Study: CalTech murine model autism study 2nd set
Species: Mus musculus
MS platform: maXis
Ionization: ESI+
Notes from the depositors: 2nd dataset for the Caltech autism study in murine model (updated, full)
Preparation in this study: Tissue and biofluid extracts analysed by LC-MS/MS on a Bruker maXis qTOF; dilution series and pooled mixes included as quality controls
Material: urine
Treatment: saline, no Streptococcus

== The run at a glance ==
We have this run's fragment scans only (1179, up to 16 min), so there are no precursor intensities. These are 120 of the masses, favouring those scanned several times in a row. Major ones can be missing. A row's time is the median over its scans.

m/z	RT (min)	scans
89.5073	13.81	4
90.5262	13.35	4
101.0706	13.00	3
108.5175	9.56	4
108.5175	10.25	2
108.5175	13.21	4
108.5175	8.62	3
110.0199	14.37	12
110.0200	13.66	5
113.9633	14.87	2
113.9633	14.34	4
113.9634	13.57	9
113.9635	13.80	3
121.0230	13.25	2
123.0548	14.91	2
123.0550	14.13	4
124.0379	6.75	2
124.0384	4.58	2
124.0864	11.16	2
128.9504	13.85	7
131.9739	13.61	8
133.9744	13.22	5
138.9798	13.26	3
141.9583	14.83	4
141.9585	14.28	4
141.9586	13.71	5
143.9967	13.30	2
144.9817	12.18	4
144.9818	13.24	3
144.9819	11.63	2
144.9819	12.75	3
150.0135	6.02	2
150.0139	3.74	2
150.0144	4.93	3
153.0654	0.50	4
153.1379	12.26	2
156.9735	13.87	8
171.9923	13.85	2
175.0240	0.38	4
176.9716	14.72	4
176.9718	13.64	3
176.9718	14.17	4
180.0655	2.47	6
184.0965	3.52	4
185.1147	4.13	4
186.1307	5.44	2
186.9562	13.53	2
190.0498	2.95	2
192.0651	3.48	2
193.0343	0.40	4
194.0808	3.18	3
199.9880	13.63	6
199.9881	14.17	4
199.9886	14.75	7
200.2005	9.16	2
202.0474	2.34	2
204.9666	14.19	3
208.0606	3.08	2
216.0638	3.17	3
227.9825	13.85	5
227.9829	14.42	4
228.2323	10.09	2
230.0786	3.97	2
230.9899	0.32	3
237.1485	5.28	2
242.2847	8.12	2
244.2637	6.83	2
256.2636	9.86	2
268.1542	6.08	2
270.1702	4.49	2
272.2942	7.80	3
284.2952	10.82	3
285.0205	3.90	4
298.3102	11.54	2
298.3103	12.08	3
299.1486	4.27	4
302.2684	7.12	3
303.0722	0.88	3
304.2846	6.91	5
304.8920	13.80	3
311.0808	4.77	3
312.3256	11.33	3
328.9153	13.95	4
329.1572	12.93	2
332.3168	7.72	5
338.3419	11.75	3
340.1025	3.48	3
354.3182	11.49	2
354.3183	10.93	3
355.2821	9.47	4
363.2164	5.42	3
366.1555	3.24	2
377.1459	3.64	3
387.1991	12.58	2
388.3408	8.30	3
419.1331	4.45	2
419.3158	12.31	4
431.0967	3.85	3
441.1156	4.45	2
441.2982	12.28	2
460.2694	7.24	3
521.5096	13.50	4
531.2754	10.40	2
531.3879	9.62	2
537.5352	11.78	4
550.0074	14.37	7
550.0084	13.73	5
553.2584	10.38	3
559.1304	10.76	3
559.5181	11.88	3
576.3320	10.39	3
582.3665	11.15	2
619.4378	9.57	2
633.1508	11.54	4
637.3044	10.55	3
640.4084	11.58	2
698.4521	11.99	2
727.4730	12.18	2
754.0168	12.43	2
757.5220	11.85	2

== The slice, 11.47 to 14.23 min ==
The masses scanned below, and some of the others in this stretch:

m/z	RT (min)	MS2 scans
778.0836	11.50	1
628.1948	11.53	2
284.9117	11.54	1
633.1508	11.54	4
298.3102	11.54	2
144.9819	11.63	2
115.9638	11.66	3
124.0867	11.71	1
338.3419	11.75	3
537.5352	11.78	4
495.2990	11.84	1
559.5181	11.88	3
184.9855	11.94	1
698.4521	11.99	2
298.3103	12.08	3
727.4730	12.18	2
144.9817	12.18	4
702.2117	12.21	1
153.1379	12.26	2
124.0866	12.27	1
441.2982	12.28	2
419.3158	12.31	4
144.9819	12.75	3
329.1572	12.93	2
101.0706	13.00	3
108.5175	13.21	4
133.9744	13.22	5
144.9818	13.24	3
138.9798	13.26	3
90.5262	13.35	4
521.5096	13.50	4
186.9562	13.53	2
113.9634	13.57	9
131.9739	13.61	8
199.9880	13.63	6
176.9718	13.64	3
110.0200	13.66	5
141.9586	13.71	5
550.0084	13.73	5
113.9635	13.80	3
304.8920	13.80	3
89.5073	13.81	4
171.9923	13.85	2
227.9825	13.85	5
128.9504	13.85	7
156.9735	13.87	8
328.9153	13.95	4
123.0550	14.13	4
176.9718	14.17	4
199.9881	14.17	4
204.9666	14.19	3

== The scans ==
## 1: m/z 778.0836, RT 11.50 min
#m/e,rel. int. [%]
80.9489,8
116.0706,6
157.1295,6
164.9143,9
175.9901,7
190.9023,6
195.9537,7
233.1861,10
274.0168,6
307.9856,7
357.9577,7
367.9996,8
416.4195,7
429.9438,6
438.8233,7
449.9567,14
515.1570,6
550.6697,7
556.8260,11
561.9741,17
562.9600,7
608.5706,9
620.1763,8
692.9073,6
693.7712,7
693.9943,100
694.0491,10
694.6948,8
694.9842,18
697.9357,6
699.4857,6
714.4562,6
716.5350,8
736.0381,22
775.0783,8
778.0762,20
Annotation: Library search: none. Formula: undetermined. Mass differences fit C3H6 to 736.0381.

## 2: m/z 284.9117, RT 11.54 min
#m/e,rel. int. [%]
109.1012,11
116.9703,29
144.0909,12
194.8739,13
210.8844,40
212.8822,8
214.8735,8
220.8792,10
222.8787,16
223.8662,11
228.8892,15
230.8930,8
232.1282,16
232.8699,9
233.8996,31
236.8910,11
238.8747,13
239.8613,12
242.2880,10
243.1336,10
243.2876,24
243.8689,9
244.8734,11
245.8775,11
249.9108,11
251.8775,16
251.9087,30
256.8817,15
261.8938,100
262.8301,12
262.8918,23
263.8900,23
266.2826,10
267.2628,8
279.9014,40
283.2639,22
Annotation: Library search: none. Formula: undetermined. Mass differences fit C2H4 to 256.8817.

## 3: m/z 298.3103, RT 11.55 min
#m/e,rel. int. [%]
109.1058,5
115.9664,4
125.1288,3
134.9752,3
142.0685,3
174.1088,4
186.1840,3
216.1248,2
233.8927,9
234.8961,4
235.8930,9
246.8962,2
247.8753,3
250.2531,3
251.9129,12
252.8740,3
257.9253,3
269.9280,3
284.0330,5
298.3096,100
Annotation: Ion formula probably C19H40NO+.

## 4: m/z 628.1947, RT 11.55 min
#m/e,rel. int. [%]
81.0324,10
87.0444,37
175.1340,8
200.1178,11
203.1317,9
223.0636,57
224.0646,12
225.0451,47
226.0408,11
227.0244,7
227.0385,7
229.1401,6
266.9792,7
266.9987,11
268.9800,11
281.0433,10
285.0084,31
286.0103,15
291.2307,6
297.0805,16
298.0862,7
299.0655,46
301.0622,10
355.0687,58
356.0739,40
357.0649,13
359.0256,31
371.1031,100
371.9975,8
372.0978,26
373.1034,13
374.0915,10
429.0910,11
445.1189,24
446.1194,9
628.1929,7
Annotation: Likely siloxane background ion. A better scan would help confirm this.

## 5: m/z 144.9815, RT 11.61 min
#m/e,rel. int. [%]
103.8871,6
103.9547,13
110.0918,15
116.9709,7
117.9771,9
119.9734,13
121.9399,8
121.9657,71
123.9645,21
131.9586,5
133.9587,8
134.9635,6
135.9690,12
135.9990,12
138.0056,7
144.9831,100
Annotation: Likely inorganic or metal-containing ion. A better scan would help confirm this.

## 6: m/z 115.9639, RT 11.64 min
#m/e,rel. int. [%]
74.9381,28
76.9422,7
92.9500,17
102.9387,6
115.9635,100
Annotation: Likely inorganic or metal-containing ion.

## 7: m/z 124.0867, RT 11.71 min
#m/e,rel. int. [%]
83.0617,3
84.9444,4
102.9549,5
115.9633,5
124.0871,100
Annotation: Ion formula probably C6H10N3+. A better scan would help confirm this.

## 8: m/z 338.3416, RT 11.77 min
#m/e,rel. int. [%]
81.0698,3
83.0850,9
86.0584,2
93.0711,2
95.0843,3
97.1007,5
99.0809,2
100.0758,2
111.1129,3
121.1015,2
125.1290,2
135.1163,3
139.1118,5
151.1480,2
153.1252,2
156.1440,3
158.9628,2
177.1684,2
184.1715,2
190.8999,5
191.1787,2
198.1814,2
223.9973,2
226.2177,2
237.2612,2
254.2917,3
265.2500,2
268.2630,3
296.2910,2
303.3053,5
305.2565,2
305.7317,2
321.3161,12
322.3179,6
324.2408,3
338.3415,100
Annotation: Probably FA 22:1 amide, C22H43NO, as [M+H]+.

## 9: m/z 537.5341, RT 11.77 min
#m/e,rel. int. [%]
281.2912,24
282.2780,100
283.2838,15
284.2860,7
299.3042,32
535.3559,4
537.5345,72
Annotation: Tentatively N-[2-(hexadecanoylamino)ethyl]hexadecanamide, CCCCCCCCCCCCCCCC(=O)NCCNC(=O)CCCCCCCCCCCCCCC or a related isomer (C34H68N2O2, [M+H]+). Class: Fatty Acyls. A better scan would help confirm this.
Assigned peaks:
282.2780 = C18H36NO+
299.3042 = C18H39N2O+
537.5345 = C34H69N2O2+ precursor

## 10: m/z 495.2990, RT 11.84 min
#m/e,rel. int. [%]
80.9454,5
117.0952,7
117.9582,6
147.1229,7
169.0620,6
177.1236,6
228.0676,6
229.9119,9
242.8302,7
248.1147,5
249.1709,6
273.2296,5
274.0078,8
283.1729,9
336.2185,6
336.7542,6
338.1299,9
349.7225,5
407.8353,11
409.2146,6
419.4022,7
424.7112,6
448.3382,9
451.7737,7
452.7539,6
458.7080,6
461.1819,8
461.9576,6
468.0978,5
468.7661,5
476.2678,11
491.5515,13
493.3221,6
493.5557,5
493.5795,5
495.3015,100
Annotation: The ion is C29H45NaO3P+. This ion alone may not settle the call.

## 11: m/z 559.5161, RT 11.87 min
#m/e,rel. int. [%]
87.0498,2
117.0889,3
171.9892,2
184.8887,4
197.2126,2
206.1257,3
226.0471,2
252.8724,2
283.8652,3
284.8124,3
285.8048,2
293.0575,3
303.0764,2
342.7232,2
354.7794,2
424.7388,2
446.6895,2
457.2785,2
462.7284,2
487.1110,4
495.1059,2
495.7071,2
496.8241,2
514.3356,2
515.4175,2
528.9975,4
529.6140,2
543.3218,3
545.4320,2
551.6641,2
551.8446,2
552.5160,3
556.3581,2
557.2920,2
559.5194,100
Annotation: Ion formula probably C34H68N2NaO2+. This ion alone may not settle the call.

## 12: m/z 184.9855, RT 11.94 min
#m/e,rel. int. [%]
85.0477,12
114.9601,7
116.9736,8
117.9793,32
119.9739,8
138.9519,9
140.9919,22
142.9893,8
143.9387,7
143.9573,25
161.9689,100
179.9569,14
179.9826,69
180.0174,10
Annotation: Likely inorganic or metal-containing ion.

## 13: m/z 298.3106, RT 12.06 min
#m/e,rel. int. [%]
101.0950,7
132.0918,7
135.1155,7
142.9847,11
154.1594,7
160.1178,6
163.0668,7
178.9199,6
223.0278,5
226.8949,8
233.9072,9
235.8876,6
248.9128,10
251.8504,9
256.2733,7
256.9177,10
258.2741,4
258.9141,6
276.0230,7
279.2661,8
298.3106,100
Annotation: Ion formula probably C19H40NO+.

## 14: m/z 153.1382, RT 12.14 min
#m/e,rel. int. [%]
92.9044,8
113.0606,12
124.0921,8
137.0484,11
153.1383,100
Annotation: Ion formula probably C9H17N2+. A better scan would help confirm this.

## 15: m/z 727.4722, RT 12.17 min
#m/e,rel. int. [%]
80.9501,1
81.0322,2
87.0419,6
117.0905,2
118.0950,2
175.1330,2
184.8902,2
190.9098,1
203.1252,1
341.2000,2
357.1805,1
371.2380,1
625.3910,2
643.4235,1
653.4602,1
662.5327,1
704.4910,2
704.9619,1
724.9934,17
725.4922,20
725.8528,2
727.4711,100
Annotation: Ion formula probably C38H73KO8P+. This ion alone may not settle the call.

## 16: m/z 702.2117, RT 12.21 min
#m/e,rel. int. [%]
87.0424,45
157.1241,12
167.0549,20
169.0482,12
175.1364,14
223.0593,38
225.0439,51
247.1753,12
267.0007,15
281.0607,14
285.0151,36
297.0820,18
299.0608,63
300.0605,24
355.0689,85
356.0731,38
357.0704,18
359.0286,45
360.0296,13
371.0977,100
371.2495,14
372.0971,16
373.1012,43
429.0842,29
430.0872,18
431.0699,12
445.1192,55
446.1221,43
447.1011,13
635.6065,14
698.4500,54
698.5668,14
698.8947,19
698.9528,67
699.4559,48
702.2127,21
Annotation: Likely siloxane background ion.

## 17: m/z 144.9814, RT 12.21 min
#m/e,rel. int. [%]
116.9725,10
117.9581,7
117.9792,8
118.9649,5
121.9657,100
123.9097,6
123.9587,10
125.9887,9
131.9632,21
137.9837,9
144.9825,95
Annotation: Likely inorganic or metal-containing ion.

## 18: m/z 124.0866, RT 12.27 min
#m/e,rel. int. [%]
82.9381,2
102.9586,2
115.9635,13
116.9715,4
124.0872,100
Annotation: Ion formula probably C6H10N3+. A better scan would help confirm this.

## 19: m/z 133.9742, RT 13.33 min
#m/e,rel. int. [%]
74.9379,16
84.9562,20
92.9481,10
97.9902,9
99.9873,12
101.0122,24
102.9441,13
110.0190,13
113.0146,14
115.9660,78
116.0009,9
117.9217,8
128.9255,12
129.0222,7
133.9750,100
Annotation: Likely inorganic or metal-containing ion.

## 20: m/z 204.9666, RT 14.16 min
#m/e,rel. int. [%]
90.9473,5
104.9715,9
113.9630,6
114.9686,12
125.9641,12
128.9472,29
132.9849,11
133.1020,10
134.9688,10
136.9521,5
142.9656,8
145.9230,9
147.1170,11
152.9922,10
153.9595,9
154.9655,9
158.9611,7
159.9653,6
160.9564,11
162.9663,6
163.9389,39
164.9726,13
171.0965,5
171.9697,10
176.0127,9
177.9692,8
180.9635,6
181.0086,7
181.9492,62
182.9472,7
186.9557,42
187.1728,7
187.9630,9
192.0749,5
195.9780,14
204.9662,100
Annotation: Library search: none. Formula: undetermined. Mass differences fit H2O to 186.9557, CH2O2 to 158.9611.

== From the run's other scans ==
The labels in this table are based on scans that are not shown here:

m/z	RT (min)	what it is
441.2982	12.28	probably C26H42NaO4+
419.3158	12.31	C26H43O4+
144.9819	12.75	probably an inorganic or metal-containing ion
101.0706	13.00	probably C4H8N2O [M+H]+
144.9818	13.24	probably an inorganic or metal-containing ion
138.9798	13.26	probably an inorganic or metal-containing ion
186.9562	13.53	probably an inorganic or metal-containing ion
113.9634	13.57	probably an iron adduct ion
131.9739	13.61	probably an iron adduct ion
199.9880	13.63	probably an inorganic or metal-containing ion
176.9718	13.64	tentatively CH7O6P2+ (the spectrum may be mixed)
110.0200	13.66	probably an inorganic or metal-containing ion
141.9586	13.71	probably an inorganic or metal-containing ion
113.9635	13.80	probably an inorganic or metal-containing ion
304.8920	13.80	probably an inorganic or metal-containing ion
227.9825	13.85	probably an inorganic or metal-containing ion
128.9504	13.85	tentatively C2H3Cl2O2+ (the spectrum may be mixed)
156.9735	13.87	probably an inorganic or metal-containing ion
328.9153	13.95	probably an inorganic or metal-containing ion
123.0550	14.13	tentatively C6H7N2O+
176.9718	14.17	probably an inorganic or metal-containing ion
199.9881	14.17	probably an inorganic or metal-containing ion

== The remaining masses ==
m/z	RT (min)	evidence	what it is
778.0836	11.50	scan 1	unknown
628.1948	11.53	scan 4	probably a siloxane background ion
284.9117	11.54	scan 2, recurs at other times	unknown (perhaps background, or a peak's tail)
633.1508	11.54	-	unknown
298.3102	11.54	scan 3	tentatively C19H40NO+
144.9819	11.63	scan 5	probably an inorganic or metal-containing ion
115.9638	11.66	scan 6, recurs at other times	probably an inorganic or metal-containing ion (perhaps background, or a peak's tail)
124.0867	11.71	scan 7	tentatively C6H10N3+
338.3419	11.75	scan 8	likely FA 22:1 amide, C22H43NO [M+H]+, usually a lab contaminant
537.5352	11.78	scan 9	tentatively N-[2-(hexadecanoylamino)ethyl]hexadecanamide or an isomer, C34H68N2O2 [M+H]+, usually a lab contaminant
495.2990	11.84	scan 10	probably C29H45NaO3P+
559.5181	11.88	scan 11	tentatively C34H68N2NaO2+
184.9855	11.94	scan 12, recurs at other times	probably an inorganic or metal-containing ion (perhaps background, or a peak's tail)
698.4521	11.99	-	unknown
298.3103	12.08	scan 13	tentatively C19H40NO+
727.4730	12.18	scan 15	tentatively C38H73KO8P+
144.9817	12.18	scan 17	probably an inorganic or metal-containing ion
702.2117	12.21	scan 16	probably a siloxane background ion
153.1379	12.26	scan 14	tentatively C9H17N2+
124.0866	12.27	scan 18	tentatively C6H10N3+
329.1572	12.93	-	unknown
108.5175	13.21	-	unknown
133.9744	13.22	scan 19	probably an inorganic or metal-containing ion
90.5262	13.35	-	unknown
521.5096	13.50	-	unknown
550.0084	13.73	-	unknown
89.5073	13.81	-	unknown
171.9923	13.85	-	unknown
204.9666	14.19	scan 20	unknown